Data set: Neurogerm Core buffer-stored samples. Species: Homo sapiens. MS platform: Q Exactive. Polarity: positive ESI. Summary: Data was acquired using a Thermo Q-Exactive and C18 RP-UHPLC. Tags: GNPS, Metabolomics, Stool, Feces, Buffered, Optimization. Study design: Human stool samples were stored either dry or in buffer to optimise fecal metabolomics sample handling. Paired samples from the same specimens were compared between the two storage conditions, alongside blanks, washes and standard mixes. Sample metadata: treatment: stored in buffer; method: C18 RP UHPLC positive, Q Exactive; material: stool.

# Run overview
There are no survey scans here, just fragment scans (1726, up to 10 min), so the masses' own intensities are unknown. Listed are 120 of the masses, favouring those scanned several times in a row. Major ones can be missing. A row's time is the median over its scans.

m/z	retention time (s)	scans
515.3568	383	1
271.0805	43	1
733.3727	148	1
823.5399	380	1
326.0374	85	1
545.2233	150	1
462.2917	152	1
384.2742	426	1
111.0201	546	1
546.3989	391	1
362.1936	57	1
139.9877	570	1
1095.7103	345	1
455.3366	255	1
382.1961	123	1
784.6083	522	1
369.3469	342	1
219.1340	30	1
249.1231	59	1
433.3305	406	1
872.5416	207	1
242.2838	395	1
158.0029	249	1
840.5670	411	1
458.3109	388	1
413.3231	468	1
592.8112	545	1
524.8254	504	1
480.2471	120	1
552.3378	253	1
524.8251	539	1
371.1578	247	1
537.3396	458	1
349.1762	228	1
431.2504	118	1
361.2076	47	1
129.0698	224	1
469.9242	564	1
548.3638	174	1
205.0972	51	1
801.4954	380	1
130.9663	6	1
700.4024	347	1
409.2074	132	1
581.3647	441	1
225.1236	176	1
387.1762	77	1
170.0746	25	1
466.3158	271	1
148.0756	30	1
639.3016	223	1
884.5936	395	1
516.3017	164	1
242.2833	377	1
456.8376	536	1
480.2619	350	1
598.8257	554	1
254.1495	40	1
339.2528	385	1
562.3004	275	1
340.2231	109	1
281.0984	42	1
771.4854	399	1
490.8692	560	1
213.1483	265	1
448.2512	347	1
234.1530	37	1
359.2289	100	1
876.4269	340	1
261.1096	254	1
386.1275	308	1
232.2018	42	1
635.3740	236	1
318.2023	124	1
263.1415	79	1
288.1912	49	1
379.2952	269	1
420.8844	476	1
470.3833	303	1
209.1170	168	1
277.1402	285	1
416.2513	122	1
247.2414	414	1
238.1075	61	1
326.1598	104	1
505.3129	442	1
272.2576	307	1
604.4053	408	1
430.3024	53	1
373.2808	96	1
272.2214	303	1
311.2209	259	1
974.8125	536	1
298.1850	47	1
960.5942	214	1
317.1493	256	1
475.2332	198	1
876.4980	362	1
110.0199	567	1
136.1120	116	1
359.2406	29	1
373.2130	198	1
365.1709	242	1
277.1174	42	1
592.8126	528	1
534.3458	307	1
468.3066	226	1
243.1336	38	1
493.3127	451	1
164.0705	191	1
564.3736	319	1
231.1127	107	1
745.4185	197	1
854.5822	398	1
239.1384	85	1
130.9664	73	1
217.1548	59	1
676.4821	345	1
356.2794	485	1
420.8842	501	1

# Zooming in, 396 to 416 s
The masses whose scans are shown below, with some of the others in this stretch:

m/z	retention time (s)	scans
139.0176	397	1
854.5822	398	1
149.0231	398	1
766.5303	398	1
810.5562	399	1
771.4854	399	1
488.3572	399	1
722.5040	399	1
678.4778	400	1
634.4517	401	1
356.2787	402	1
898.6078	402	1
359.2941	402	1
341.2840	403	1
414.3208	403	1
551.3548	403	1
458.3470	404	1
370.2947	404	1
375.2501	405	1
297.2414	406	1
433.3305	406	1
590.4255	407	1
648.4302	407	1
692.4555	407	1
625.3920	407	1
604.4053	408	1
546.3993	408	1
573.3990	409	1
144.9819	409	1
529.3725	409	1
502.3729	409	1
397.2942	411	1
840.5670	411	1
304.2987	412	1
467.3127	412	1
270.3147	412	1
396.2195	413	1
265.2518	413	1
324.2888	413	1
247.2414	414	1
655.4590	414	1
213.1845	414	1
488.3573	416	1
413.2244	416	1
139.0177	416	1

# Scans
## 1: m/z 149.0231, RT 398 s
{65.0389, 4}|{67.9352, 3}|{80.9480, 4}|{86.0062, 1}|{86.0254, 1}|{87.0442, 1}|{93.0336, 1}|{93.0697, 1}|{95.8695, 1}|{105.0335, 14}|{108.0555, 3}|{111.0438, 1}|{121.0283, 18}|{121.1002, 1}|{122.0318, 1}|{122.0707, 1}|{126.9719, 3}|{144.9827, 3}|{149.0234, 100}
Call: Composition C8H5O3+; not identified further. Confidence 1.00.
Fragment ions:
  65.0389 = C5H5+ (C3O3 lost)
  93.0336 = C6H5O+ (C2O2 lost)
  105.0335 = C7H5O+ (CO2 lost)
  121.0283 = C7H5O2+ (CO lost)
  149.0234 = C8H5O3+ (precursor)

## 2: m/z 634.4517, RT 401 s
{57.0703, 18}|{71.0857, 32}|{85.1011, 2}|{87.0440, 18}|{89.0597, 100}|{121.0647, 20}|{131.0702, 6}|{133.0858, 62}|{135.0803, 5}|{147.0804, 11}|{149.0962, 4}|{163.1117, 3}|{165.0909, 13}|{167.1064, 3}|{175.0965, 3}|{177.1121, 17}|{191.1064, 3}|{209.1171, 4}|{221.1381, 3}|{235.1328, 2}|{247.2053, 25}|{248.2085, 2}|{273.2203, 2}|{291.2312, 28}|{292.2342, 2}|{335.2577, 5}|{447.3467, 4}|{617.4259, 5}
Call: [M+NH4]+ of Nonoxynol-9 (C33H60O10); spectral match. CCCCCCCCCc1ccc(OCCOCCOCCOCCOCCOCCOCCOCCOCCO)cc1. (Benzenoids / Phenol ethers).
Fragment ions:
  57.0703 = C4H9+ from *CCCC
  71.0857 = C5H11+ from *CCCCC
  85.1011 = C6H13+ from *CCCCCC
  87.0440 = C4H7O2+
  89.0597 = C4H9O2+ from *CCOCCO
  121.0647 = C8H9O+
  131.0702 = C6H11O3+
  133.0858 = C6H13O3+ from *CCOCCOCCO
  135.0803 = C9H11O+
  147.0804 = C10H11O+
  149.0962 = C10H13O+
  163.1117 = C11H15O+
  165.0909 = C10H13O2+
  175.0965 = C8H15O4+
  177.1121 = C8H17O4+ from *CCOCCOCCOCCO
  191.1064 = C12H15O2+
  209.1171 = C12H17O3+
  221.1381 = C10H21O5+ from *CCOCCOCCOCCOCCO
  247.2053 = C17H27O+ from *CCOc1ccc(CCCCCCCCC)cc1
  273.2203 = C19H29O+
  291.2312 = C19H31O2+ from *CCOCCOc1ccc(CCCCCCCCC)cc1
  335.2577 = C21H35O3+ from *CCOCCOCCOc1ccc(CCCCCCCCC)cc1
  617.4259 = C33H61O10+ (NH3 lost)

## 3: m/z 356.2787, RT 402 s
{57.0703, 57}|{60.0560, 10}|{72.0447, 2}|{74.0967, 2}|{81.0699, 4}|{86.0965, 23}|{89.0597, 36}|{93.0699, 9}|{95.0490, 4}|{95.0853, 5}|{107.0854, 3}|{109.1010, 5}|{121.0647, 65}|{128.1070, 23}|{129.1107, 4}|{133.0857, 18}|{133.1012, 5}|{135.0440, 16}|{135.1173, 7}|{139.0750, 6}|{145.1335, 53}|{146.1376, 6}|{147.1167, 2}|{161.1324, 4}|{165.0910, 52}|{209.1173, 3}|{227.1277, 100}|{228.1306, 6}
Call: Composition C20H38NO4+; not identified further. Confidence 1.00.
Fragment ions:
  57.0703 = C4H9+
  93.0699 = C7H9+
  95.0853 = C7H11+
  109.1010 = C8H13+
  121.0647 = C8H9O+
  133.1012 = C10H13+
  135.0440 = C8H7O2+
  135.1173 = C10H15+
  139.0750 = C8H11O2+
  165.0910 = C10H13O2+
  227.1277 = C12H19O4+ (C8H19N lost)

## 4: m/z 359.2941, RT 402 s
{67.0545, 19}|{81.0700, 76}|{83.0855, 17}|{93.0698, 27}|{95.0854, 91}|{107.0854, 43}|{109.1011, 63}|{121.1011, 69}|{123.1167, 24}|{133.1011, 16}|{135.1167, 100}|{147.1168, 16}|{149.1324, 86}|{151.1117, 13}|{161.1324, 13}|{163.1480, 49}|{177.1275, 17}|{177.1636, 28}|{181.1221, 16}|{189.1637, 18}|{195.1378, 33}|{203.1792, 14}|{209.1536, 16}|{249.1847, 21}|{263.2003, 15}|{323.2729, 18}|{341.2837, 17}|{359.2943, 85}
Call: Composition C24H39O2+; not identified further. Confidence 1.00. Class: Steroids and steroid derivatives.
Fragment ions:
  67.0545 = C5H7+
  81.0700 = C6H9+
  83.0855 = C6H11+
  93.0698 = C7H9+
  95.0854 = C7H11+
  107.0854 = C8H11+
  109.1011 = C8H13+
  121.1011 = C9H13+
  123.1167 = C9H15+
  133.1011 = C10H13+
  135.1167 = C10H15+
  147.1168 = C11H15+
  149.1324 = C11H17+
  151.1117 = C10H15O+
  161.1324 = C12H17+ (C12H22O2 lost)
  163.1480 = C12H19+ (C12H20O2 lost)
  177.1275 = C12H17O+ (C12H22O lost)
  177.1636 = C13H21+ (C11H18O2 lost)
  181.1221 = C11H17O2+ (C13H22 lost)
  189.1637 = C14H21+ (C10H18O2 lost)
  195.1378 = C12H19O2+ (C12H20 lost)
  203.1792 = C15H23+ (C9H16O2 lost)
  209.1536 = C13H21O2+ (C11H18 lost)
  249.1847 = C16H25O2+ (C8H14 lost)
  263.2003 = C17H27O2+ (C7H12 lost)
  323.2729 = C24H35+ (2 H2O lost)
  341.2837 = C24H37O+ (H2O lost)
  359.2943 = C24H39O2+ (precursor)

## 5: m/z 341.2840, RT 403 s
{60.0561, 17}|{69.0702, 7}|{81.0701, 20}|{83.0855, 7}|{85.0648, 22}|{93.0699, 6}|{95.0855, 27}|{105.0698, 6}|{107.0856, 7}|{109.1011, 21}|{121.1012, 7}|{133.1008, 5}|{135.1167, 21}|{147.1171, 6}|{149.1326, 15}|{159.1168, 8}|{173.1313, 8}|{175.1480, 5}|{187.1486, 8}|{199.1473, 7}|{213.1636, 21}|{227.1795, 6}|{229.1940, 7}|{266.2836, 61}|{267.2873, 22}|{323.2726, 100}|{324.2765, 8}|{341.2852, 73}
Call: Ion formula probably C24H37O+. May be an in-source fragment. Confidence 0.82.
Fragment ions:
  69.0702 = C5H9+
  81.0701 = C6H9+
  83.0855 = C6H11+
  85.0648 = C5H9O+
  93.0699 = C7H9+
  95.0855 = C7H11+
  105.0698 = C8H9+
  107.0856 = C8H11+
  109.1011 = C8H13+
  121.1012 = C9H13+
  133.1008 = C10H13+
  135.1167 = C10H15+
  147.1171 = C11H15+ (C13H22O lost)
  149.1326 = C11H17+ (C13H20O lost)
  159.1168 = C12H15+ (C12H22O lost)
  175.1480 = C13H19+ (C11H18O lost)
  187.1486 = C14H19+ (C10H18O lost)
  199.1473 = C15H19+ (C9H18O lost)
  213.1636 = C16H21+ (C8H16O lost)
  227.1795 = C17H23+ (C7H14O lost)
  323.2726 = C24H35+ (H2O lost)
  341.2852 = C24H37O+ (precursor)

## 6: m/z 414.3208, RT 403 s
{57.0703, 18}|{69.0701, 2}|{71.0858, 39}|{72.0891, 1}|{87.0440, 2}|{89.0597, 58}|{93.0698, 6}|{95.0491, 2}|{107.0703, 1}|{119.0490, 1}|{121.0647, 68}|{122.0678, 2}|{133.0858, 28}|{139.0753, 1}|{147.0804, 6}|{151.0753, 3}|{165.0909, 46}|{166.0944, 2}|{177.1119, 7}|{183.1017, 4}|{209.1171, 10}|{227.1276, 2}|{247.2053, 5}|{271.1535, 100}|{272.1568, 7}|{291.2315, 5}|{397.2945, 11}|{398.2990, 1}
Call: C23H44NO5+; most likely C23H40O5 as [M+NH4]+. No structure assigned. Confidence 0.97.
Fragment ions:
  57.0703 = C4H9+
  71.0858 = C5H11+
  93.0698 = C7H9+
  121.0647 = C8H9O+
  147.0804 = C10H11O+
  165.0909 = C10H13O2+
  209.1171 = C12H17O3+
  271.1535 = C14H23O5+ (C9H21N lost)
  397.2945 = C23H41O5+ (NH3 lost)

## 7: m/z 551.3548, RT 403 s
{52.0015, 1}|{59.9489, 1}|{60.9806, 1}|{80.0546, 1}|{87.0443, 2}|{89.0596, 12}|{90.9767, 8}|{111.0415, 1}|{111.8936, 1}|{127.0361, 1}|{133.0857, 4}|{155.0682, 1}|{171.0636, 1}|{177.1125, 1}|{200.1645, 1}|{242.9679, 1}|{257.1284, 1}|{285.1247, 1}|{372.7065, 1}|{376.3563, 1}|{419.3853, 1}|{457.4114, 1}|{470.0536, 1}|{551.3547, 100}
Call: [M+Na]+ of C29H52O8; a weak lead is CCCCCCCCCc1ccc(OCCOCCOCCOCCOCCOCCOCCO)cc1 or something close to it. This ion alone may not settle the call. Confidence 0.52.
Fragment ions:
  87.0443 = C4H7O2+
  111.0415 = C4H8NaO2+
  127.0361 = C4H8NaO3+
  155.0682 = C6H12NaO3+
  171.0636 = C6H12NaO4+
  419.3853 = C26H52NaO2+ (C3O6 lost)
  551.3547 = C29H52NaO8+ (precursor)

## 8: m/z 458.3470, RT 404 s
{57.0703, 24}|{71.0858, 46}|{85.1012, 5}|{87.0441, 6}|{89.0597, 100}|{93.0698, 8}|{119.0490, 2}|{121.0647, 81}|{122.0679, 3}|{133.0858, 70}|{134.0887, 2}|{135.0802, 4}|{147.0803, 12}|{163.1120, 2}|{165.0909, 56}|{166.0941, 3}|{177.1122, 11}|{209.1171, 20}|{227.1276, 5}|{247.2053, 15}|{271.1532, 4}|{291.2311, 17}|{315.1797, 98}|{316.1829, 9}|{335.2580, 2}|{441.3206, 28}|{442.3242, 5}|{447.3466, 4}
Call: C25H48NO6+; most likely C25H44O6 as [M+NH4]+. No structure assigned. Confidence 0.98. Class: Benzene and substituted derivatives.
Fragment ions:
  57.0703 = C4H9+
  71.0858 = C5H11+
  85.1012 = C6H13+
  87.0441 = C4H7O2+
  93.0698 = C7H9+
  121.0647 = C8H9O+
  147.0803 = C10H11O+
  165.0909 = C10H13O2+
  209.1171 = C12H17O3+
  227.1276 = C12H19O4+
  247.2053 = C17H27O+
  271.1532 = C14H23O5+ (C11H25NO lost)
  315.1797 = C16H27O6+ (C9H21N lost)
  441.3206 = C25H45O6+ (NH3 lost)
Possible structures for C25H44O6 [M+NH4]+ (probability):
  CCCCCCC(C)(C)c1ccc(OCCOCCOCCOCCOCCO)cc1, p=0.28
  CCCCCCCCCc1ccc(OCCOCCOCCOCCOCCO)cc1, p=0.14
  not listed, p=0.58

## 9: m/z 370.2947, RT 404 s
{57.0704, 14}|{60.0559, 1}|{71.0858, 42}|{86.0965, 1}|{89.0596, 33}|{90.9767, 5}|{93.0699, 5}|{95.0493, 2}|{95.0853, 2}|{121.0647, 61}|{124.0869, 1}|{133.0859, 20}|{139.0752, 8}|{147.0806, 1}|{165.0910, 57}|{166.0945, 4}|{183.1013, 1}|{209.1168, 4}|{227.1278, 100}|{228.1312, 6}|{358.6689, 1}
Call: C21H40NO4+; most likely C21H36O4 as [M+NH4]+. No structure assigned. Confidence 0.98. Class: Phenol ethers.
Fragment ions:
  57.0704 = C4H9+
  71.0858 = C5H11+
  93.0699 = C7H9+
  121.0647 = C8H9O+
  139.0752 = C8H11O2+
  165.0910 = C10H13O2+
  227.1278 = C12H19O4+ (C9H21N lost)

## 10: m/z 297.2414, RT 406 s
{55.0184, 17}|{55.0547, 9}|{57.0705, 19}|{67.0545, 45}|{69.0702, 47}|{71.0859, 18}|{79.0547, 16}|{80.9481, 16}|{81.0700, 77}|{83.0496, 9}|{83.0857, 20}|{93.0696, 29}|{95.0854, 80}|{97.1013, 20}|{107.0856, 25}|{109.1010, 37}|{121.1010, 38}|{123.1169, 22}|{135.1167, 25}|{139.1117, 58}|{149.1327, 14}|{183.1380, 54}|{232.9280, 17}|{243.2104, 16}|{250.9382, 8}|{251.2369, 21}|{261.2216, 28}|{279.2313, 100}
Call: Composition C18H33O3+; not identified further. Confidence 1.00. Class: Fatty Acyls.
Fragment ions:
  55.0184 = C3H3O+
  55.0547 = C4H7+
  57.0705 = C4H9+
  67.0545 = C5H7+
  69.0702 = C5H9+
  71.0859 = C5H11+
  79.0547 = C6H7+
  81.0700 = C6H9+
  83.0496 = C5H7O+
  83.0857 = C6H11+
  93.0696 = C7H9+
  95.0854 = C7H11+
  97.1013 = C7H13+
  107.0856 = C8H11+ (C10H22O3 lost)
  109.1010 = C8H13+ (C10H20O3 lost)
  121.1010 = C9H13+ (C9H20O3 lost)
  123.1169 = C9H15+ (C9H18O3 lost)
  135.1167 = C10H15+ (C8H18O3 lost)
  139.1117 = C9H15O+ (C9H18O2 lost)
  149.1327 = C11H17+ (C7H16O3 lost)
  183.1380 = C11H19O2+ (C7H14O lost)
  243.2104 = C18H27+ (3 H2O lost)
  251.2369 = C17H31O+ (CH2O2 lost)
  261.2216 = C18H29O+ (2 H2O lost)
  279.2313 = C18H31O2+ (H2O lost)

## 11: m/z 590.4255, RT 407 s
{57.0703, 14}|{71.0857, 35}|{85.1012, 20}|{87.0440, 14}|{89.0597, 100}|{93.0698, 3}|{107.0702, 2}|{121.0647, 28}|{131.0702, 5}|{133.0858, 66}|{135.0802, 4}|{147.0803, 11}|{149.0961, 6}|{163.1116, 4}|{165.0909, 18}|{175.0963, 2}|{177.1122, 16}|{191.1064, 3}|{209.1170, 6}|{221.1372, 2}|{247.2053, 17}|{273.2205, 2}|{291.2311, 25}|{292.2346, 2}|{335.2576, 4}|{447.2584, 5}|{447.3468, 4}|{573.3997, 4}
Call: [M+NH4]+ of C31H56O9; a weak lead is CCCCCCCCCc1ccc(OCCOCCOCCOCCOCCOCCOCCOCCO)cc1 or something close to it. Confidence 0.52. Class: Phenol ethers.
Fragment ions:
  57.0703 = C4H9+
  71.0857 = C5H11+
  85.1012 = C6H13+
  87.0440 = C4H7O2+
  121.0647 = C8H9O+
  131.0702 = C6H11O3+
  147.0803 = C10H11O+
  149.0961 = C10H13O+
  163.1116 = C11H15O+
  165.0909 = C10H13O2+
  209.1170 = C12H17O3+
  247.2053 = C17H27O+
  291.2311 = C19H31O2+
  447.2584 = C22H39O9+ (C9H21N lost)
  573.3997 = C31H57O9+ (NH3 lost)
Possible structures for C31H56O9 [M+NH4]+ (probability):
  CCCCCCCCCc1ccc(OCCOCCOCCOCCOCCOCCOCCOCCO)cc1, p=0.30
  CCCCCCC(C)(C)c1ccc(OCCOCCOCCOCCOCCOCCOCCOCCO)cc1, p=0.20
  not listed, p=0.50

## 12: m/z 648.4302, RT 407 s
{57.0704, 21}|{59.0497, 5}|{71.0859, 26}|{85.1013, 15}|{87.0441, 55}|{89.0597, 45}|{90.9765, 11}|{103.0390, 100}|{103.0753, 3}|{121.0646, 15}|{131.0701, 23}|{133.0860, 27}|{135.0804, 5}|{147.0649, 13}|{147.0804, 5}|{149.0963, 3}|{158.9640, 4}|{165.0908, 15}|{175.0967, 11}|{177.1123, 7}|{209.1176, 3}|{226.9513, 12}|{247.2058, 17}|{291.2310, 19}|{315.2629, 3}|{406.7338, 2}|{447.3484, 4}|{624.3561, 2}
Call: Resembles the [M+NH4]+ spectrum of Nonoxynol-9 (CCCCCCCCCc1ccc(OCCOCCOCCOCCOCCOCCOCCOCCOCCO)cc1, m/z 634.4525); the precursor differs by +O -H2. Likely C33H58O11, observed as [M+NH4]+. The scaffold is a hypothesis.
Fragment ions:
  57.0704 = C4H9+
  71.0859 = C5H11+
  85.1013 = C6H13+
  87.0441 = C4H7O2+
  89.0597 = C4H9O2+
  103.0390 = C4H7O3+
  121.0646 = C8H9O+
  131.0701 = C6H11O3+
  133.0860 = C6H13O3+
  135.0804 = C9H11O+
  147.0649 = C6H11O4+
  147.0804 = C10H11O+
  149.0963 = C10H13O+
  165.0908 = C10H13O2+
  175.0967 = C8H15O4+
  177.1123 = C8H17O4+
  209.1176 = C12H17O3+
  247.2058 = C17H27O+
  291.2310 = C19H31O2+

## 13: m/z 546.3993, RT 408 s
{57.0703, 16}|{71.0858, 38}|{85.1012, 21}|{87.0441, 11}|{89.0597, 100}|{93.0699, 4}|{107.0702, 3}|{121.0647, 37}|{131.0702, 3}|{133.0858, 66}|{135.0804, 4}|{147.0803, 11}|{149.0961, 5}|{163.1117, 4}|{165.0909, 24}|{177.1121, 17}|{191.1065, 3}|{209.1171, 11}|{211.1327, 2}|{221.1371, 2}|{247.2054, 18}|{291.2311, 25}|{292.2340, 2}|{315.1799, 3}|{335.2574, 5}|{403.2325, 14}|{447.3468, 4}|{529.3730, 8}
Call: Comes out with scan 7, and together they fit one molecule, C29H52O8, as [M+Na]+ there and [M+NH4]+ here. [M+NH4]+ of C29H52O8; a weak lead is CCCCCCCCCc1ccc(OCCOCCOCCOCCOCCOCCOCCO)cc1 or something close to it. Confidence 0.52. Class: Benzene and substituted derivatives.
Fragment ions:
  57.0703 = C4H9+
  71.0858 = C5H11+
  85.1012 = C6H13+
  87.0441 = C4H7O2+
  121.0647 = C8H9O+
  147.0803 = C10H11O+
  149.0961 = C10H13O+
  165.0909 = C10H13O2+
  209.1171 = C12H17O3+
  247.2054 = C17H27O+
  291.2311 = C19H31O2+
  403.2325 = C20H35O8+ (C9H21N lost)
  529.3730 = C29H53O8+ (NH3 lost)
Possible structures for C29H52O8 [M+NH4]+ (probability):
  CCCCCCCCCc1ccc(OCCOCCOCCOCCOCCOCCOCCO)cc1, p=0.22
  CCCCCCC(C)(C)c1ccc(OCCOCCOCCOCCOCCOCCOCCO)cc1, p=0.18
  not listed, p=0.60

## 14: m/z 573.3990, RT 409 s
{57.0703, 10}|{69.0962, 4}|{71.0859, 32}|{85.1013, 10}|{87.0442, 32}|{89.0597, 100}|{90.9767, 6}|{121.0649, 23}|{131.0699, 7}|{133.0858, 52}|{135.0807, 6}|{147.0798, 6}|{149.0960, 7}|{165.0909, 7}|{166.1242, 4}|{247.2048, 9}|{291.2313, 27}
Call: Elutes with scan 11, and together they fit one molecule, C31H56O9, as [M+NH4]+ there and [M+H]+ here. [M+H]+ of C31H56O9; a weak lead is CCCCCCCCCc1ccc(OCCOCCOCCOCCOCCOCCOCCOCCO)cc1 or something close to it. Confidence 0.53. Class: Phenol ethers.
Fragment ions:
  57.0703 = C4H9+
  71.0859 = C5H11+
  85.1013 = C6H13+
  87.0442 = C4H7O2+
  121.0649 = C8H9O+
  131.0699 = C6H11O3+
  135.0807 = C9H11O+
  147.0798 = C10H11O+
  149.0960 = C10H13O+
  165.0909 = C10H13O2+
  247.2048 = C17H27O+
  291.2313 = C19H31O2+
Possible structures for C31H56O9 [M+H]+ (probability):
  CCCCCCCCCc1ccc(OCCOCCOCCOCCOCCOCCOCCOCCO)cc1, p=0.36
  CCCCCCC(C)(C)c1ccc(OCCOCCOCCOCCOCCOCCOCCOCCO)cc1, p=0.04
  CCCCC(CCCC)c1ccc(OCCOCCOCCOCCOCCOCCOCCOCCO)cc1, p=0.03
  not listed, p=0.57

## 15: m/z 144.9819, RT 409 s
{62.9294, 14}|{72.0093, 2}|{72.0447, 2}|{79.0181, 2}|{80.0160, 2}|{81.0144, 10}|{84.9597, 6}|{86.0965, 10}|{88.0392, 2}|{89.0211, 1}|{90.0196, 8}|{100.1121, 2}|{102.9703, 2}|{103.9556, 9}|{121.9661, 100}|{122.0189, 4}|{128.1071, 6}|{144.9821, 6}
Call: Likely inorganic or metal-containing ion. This scan alone may not settle the call. Confidence 0.78.

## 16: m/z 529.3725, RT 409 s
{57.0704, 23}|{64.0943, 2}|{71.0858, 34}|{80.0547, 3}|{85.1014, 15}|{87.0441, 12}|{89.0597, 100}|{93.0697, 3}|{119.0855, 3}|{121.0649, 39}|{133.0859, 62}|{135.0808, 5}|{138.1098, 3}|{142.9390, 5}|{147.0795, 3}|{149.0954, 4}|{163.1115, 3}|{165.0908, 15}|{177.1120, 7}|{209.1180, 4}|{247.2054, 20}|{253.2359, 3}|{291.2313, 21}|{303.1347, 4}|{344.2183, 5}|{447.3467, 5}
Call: C29H53O8+; most likely C29H52O8 as [M+H]+. No structure assigned. Confidence 0.95.
Fragment ions:
  57.0704 = C4H9+
  71.0858 = C5H11+
  85.1014 = C6H13+
  87.0441 = C4H7O2+
  121.0649 = C8H9O+
  135.0808 = C9H11O+
  149.0954 = C10H13O+
  165.0908 = C10H13O2+
  247.2054 = C17H27O+
  291.2313 = C19H31O2+
  447.3467 = C28H47O4+
Possible structures for C29H52O8 [M+H]+ (probability):
  CCCCCCCCCc1ccc(OCCOCCOCCOCCOCCOCCOCCO)cc1, p=0.22
  CCCCCCC(C)(C)c1ccc(OCCOCCOCCOCCOCCOCCOCCO)cc1, p=0.15
  not listed, p=0.63

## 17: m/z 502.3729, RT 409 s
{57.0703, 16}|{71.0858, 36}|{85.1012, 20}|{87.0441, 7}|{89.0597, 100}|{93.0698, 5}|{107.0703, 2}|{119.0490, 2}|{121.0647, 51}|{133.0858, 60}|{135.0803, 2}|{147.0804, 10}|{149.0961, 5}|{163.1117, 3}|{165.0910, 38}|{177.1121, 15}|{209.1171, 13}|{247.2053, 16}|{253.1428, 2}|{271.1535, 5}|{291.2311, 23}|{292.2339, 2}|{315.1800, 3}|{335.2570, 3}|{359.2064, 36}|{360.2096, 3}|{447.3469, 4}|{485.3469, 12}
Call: Composition C27H52NO7+; not identified further. Confidence 1.00. Class: Benzene and substituted derivatives.
Fragment ions:
  57.0703 = C4H9+
  71.0858 = C5H11+
  85.1012 = C6H13+
  87.0441 = C4H7O2+
  93.0698 = C7H9+
  121.0647 = C8H9O+
  147.0804 = C10H11O+
  149.0961 = C10H13O+
  165.0910 = C10H13O2+
  209.1171 = C12H17O3+
  247.2053 = C17H27O+
  271.1535 = C14H23O5+
  359.2064 = C18H31O7+ (C9H21N lost)
  485.3469 = C27H49O7+ (NH3 lost)

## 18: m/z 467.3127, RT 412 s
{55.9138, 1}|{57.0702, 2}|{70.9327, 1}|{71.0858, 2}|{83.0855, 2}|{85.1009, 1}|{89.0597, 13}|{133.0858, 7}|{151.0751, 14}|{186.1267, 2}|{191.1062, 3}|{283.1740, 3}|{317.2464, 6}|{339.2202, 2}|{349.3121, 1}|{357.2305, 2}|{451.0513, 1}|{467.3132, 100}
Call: C28H44NaO4+; most likely C28H44O4 as [M+Na]+. No structure assigned. This scan alone may not settle the call. Confidence 0.70.
Fragment ions:
  57.0702 = C4H9+
  71.0858 = C5H11+
  83.0855 = C6H11+
  85.1009 = C6H13+
  151.0751 = C9H11O2+
  191.1062 = C12H15O2+
  317.2464 = C21H33O2+ (C7H11NaO2 lost)
  467.3132 = C28H44NaO4+ (precursor)

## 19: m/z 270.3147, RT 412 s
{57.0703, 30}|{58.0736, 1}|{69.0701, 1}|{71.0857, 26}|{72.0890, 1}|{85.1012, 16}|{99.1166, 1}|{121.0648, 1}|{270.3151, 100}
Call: Composition C18H40N+; not identified further. Confidence 1.00. Class: Organonitrogen compounds.
Fragment ions:
  57.0703 = C4H9+
  71.0857 = C5H11+ (C13H29N lost)
  85.1012 = C6H13+ (C12H27N lost)
  270.3151 = C18H40N+ (precursor)

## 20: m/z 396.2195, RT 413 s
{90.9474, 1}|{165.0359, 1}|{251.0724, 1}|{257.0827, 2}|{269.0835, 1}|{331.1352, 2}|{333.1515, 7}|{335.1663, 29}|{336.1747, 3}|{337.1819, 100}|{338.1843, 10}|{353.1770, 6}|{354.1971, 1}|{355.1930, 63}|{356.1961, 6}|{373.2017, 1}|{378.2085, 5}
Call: Formula candidates: C21H34NO4S+ 0.71. Top candidate: [M+H]+ of C21H33NO4S. Under C21H34NO4S+: peaks explained: 378.2085 C21H32NO3S+, 355.1930 C19H31O4S+, 353.1770 C19H29O4S+, 337.1819 C19H29O3S+, 335.1663 C19H27O3S+, 333.1515 C19H25O3S+. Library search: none.

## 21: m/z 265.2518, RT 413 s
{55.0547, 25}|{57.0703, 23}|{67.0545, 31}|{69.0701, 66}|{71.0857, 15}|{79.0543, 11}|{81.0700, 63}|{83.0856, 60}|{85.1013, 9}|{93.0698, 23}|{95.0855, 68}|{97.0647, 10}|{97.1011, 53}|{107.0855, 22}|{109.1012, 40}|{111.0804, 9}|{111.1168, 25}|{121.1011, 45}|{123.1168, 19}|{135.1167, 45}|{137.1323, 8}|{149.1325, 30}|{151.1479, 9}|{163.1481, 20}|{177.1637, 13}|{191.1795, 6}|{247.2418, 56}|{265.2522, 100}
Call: Composition C18H33O+; not identified further. Confidence 1.00. Class: Fatty Acyls.
Fragment ions:
  55.0547 = C4H7+
  57.0703 = C4H9+
  67.0545 = C5H7+ (C13H26O lost)
  69.0701 = C5H9+ (C13H24O lost)
  71.0857 = C5H11+ (C13H22O lost)
  79.0543 = C6H7+ (C12H26O lost)
  81.0700 = C6H9+ (C12H24O lost)
  83.0856 = C6H11+ (C12H22O lost)
  85.1013 = C6H13+ (C12H20O lost)
  93.0698 = C7H9+ (C11H24O lost)
  95.0855 = C7H11+ (C11H22O lost)
  97.0647 = C6H9O+ (C12H24 lost)
  97.1011 = C7H13+ (C11H20O lost)
  107.0855 = C8H11+ (C10H22O lost)
  109.1012 = C8H13+ (C10H20O lost)
  111.0804 = C7H11O+ (C11H22 lost)
  111.1168 = C8H15+ (C10H18O lost)
  121.1011 = C9H13+ (C9H20O lost)
  123.1168 = C9H15+ (C9H18O lost)
  135.1167 = C10H15+ (C8H18O lost)
  137.1323 = C10H17+ (C8H16O lost)
  149.1325 = C11H17+ (C7H16O lost)
  151.1479 = C11H19+ (C7H14O lost)
  163.1481 = C12H19+ (C6H14O lost)
  177.1637 = C13H21+ (C5H12O lost)
  191.1795 = C14H23+ (C4H10O lost)
  247.2418 = C18H31+ (H2O lost)
  265.2522 = C18H33O+ (precursor)

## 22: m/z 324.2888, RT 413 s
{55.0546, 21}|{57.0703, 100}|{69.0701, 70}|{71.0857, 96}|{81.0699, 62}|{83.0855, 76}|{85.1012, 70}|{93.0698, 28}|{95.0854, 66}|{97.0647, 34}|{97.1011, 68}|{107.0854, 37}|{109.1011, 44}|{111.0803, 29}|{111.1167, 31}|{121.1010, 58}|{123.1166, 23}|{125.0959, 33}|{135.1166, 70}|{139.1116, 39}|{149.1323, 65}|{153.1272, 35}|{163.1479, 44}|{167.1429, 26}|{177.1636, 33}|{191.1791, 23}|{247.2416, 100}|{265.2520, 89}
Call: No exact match. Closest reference: FA 18:1 amide ([M+H]+ 282.2791), shifted by +42.0106 (+C2H2O). Ion C20H38NO2+, neutral C20H37NO2. Reads as an acetyl group added. The formula is firmer than the structure.
Fragment ions:
  55.0546 = C4H7+
  57.0703 = C4H9+
  69.0701 = C5H9+
  71.0857 = C5H11+
  81.0699 = C6H9+
  83.0855 = C6H11+
  85.1012 = C6H13+
  93.0698 = C7H9+
  95.0854 = C7H11+
  97.0647 = C6H9O+
  97.1011 = C7H13+
  107.0854 = C8H11+
  109.1011 = C8H13+
  111.0803 = C7H11O+
  111.1167 = C8H15+
  121.1010 = C9H13+
  123.1166 = C9H15+
  125.0959 = C8H13O+ (C12H25NO lost)
  135.1166 = C10H15+ (C10H23NO2 lost)
  139.1116 = C9H15O+ (C11H23NO lost)
  149.1323 = C11H17+ (C9H21NO2 lost)
  153.1272 = C10H17O+ (C10H21NO lost)
  163.1479 = C12H19+ (C8H19NO2 lost)
  167.1429 = C11H19O+ (C9H19NO lost)
  177.1636 = C13H21+ (C7H17NO2 lost)
  191.1791 = C14H23+ (C6H15NO2 lost)
  247.2416 = C18H31+ (C2H7NO2 lost)
  265.2520 = C18H33O+ (C2H5NO lost)

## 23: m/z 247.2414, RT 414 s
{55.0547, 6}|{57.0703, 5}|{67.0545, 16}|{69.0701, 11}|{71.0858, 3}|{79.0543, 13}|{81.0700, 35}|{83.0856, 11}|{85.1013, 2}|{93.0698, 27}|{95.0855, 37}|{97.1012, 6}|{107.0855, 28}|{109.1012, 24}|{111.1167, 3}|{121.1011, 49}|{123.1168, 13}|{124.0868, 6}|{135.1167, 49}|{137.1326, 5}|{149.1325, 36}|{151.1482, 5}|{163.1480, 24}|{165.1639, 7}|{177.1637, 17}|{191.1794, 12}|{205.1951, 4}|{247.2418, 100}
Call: Composition C18H31+; not identified further. Confidence 1.00.
Fragment ions:
  55.0547 = C4H7+ (C14H24 lost)
  57.0703 = C4H9+ (C14H22 lost)
  67.0545 = C5H7+ (C13H24 lost)
  69.0701 = C5H9+ (C13H22 lost)
  71.0858 = C5H11+ (C13H20 lost)
  79.0543 = C6H7+ (C12H24 lost)
  81.0700 = C6H9+ (C12H22 lost)
  83.0856 = C6H11+ (C12H20 lost)
  85.1013 = C6H13+ (C12H18 lost)
  93.0698 = C7H9+ (C11H22 lost)
  95.0855 = C7H11+ (C11H20 lost)
  97.1012 = C7H13+ (C11H18 lost)
  107.0855 = C8H11+ (C10H20 lost)
  109.1012 = C8H13+ (C10H18 lost)
  111.1167 = C8H15+ (C10H16 lost)
  121.1011 = C9H13+ (C9H18 lost)
  123.1168 = C9H15+ (C9H16 lost)
  135.1167 = C10H15+ (C8H16 lost)
  137.1326 = C10H17+ (C8H14 lost)
  149.1325 = C11H17+ (C7H14 lost)
  151.1482 = C11H19+ (C7H12 lost)
  163.1480 = C12H19+ (C6H12 lost)
  165.1639 = C12H21+ (C6H10 lost)
  177.1637 = C13H21+ (C5H10 lost)
  191.1794 = C14H23+ (C4H8 lost)
  205.1951 = C15H25+ (C3H6 lost)
  247.2418 = C18H31+ (precursor)

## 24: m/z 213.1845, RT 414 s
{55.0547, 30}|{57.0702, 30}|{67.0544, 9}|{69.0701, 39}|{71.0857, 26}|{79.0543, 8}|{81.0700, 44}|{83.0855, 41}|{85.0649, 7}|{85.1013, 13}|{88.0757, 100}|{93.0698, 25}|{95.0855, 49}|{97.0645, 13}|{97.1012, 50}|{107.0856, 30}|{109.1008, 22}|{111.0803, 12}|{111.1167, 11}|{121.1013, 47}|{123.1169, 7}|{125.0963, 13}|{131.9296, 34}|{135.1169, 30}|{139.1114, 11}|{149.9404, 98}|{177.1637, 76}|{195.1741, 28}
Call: C13H25O2+; most likely C13H24O2 as [M+H]+. No structure assigned. Confidence 0.86.
Fragment ions:
  55.0547 = C4H7+ (C9H18O2 lost)
  57.0702 = C4H9+ (C9H16O2 lost)
  67.0544 = C5H7+ (C8H18O2 lost)
  69.0701 = C5H9+ (C8H16O2 lost)
  71.0857 = C5H11+ (C8H14O2 lost)
  79.0543 = C6H7+
  81.0700 = C6H9+ (C7H16O2 lost)
  83.0855 = C6H11+ (C7H14O2 lost)
  85.0649 = C5H9O+ (C8H16O lost)
  85.1013 = C6H13+ (C7H12O2 lost)
  93.0698 = C7H9+
  95.0855 = C7H11+ (C6H14O2 lost)
  97.0645 = C6H9O+ (C7H16O lost)
  97.1012 = C7H13+ (C6H12O2 lost)
  107.0856 = C8H11+
  109.1008 = C8H13+ (C5H12O2 lost)
  111.0803 = C7H11O+ (C6H14O lost)
  111.1167 = C8H15+ (C5H10O2 lost)
  123.1169 = C9H15+ (C4H10O2 lost)
  125.0963 = C8H13O+ (C5H12O lost)
  135.1169 = C10H15+
  139.1114 = C9H15O+ (C4H10O lost)
  177.1637 = C13H21+ (2 H2O lost)
  195.1741 = C13H23O+ (H2O lost)

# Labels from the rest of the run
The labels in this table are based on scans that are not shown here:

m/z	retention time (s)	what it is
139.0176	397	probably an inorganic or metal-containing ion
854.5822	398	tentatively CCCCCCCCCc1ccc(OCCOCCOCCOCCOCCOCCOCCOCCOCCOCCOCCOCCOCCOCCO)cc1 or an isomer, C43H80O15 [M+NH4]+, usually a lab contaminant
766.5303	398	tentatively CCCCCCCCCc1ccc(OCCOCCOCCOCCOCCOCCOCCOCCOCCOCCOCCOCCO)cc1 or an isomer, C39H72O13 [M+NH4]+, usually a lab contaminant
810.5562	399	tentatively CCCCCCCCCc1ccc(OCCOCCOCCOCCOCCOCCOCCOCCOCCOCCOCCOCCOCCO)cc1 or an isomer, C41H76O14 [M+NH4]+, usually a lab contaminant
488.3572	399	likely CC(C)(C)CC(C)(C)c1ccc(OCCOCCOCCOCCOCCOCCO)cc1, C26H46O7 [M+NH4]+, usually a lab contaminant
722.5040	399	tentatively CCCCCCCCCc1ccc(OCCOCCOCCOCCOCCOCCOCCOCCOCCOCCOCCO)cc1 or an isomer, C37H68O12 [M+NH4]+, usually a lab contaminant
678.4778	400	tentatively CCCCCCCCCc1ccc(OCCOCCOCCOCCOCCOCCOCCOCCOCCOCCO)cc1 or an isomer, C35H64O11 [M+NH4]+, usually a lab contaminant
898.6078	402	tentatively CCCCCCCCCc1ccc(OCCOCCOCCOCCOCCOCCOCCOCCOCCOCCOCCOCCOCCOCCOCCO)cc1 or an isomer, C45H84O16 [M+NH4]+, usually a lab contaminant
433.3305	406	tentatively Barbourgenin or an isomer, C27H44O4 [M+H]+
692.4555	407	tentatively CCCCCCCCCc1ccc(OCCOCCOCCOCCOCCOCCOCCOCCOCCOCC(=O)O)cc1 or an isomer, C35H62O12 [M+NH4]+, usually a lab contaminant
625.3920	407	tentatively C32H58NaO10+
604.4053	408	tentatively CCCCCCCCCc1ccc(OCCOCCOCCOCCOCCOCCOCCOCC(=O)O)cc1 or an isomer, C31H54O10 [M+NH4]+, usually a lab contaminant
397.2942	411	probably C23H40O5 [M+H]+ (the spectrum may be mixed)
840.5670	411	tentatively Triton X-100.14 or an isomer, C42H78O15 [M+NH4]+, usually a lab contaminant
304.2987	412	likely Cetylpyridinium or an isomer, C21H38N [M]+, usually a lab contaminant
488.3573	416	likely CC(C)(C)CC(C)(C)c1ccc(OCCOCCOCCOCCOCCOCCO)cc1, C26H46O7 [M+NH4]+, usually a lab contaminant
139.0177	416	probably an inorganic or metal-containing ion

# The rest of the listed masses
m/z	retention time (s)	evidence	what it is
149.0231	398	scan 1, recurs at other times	C8H5O3+ (perhaps background, or a peak's tail)
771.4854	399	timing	probably [M+Na]+ of the molecule that gives 766.5303 (C39H72O13), usually a lab contaminant
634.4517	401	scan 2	putatively Nonoxynol-9, C33H60O10 [M+NH4]+, usually a lab contaminant
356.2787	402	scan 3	C20H38NO4+
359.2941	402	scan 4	C24H39O2+
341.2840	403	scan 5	tentatively C24H37O+
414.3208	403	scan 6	probably C23H40O5 [M+NH4]+, in a PEG-type series, so probably a contaminant
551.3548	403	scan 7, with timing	probably [M+Na]+ of the molecule that gives 546.3993 (tentatively CCCCCCCCCc1ccc(OCCOCCOCCOCCOCCOCCOCCO)cc1 or an isomer), usually a lab contaminant
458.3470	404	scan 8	probably C25H44O6 [M+NH4]+, in a PEG-type series, so probably a contaminant
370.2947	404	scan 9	probably C21H36O4 [M+NH4]+, in a PEG-type series, so probably a contaminant
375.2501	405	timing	probably [M+Na]+ of the molecule that gives 370.2947 (C21H36O4), in a PEG-type series, so probably a contaminant
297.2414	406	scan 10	C18H33O3+
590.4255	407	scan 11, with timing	probably [M+NH4]+ of the molecule that gives 573.3990 (tentatively CCCCCCCCCc1ccc(OCCOCCOCCOCCOCCOCCOCCOCCO)cc1 or an isomer), usually a lab contaminant
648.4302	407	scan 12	probably C33H58O11 [M+NH4]+
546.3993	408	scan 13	tentatively CCCCCCCCCc1ccc(OCCOCCOCCOCCOCCOCCOCCO)cc1 or an isomer, C29H52O8 [M+NH4]+, usually a lab contaminant
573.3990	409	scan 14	tentatively CCCCCCCCCc1ccc(OCCOCCOCCOCCOCCOCCOCCOCCO)cc1 or an isomer, C31H56O9 [M+H]+, usually a lab contaminant
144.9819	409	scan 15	probably an inorganic or metal-containing ion
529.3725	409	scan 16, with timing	probably [M+H]+ of the molecule that gives 546.3993 (tentatively CCCCCCCCCc1ccc(OCCOCCOCCOCCOCCOCCOCCO)cc1 or an isomer), usually a lab contaminant
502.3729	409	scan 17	C27H52NO7+, in a PEG-type series, so probably a contaminant
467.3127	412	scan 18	probably C28H44O4 [M+Na]+
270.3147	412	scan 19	C18H40N+
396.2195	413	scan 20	unknown
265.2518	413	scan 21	C18H33O+
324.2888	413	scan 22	probably C20H37NO2 [M+H]+
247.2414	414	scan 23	C18H31+
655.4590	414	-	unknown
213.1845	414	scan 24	probably C13H24O2 [M+H]+
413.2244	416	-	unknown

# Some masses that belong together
- At 398 s, 2 masses probably come from one molecule, tentatively CCCCCCCCCc1ccc(OCCOCCOCCOCCOCCOCCOCCOCCOCCOCCOCCOCCO)cc1 or an isomer (C39H72O13), usually a lab contaminant: 766.5303 [M+NH4]+ and 771.4854 [M+Na]+.
- At 404 s, 2 masses probably come from one molecule, C21H36O4, in a PEG-type series, so probably a contaminant: 370.2947 [M+NH4]+ and 375.2501 [M+Na]+.
- At 408 s, 3 masses probably come from one molecule, tentatively CCCCCCCCCc1ccc(OCCOCCOCCOCCOCCOCCOCCO)cc1 or an isomer (C29H52O8), usually a lab contaminant: 546.3993 [M+NH4]+, 529.3725 [M+H]+ and 551.3548 [M+Na]+.
- At 409 s, 2 masses probably come from one molecule, tentatively CCCCCCCCCc1ccc(OCCOCCOCCOCCOCCOCCOCCOCCO)cc1 or an isomer (C31H56O9), usually a lab contaminant: 573.3990 [M+H]+ and 590.4255 [M+NH4]+.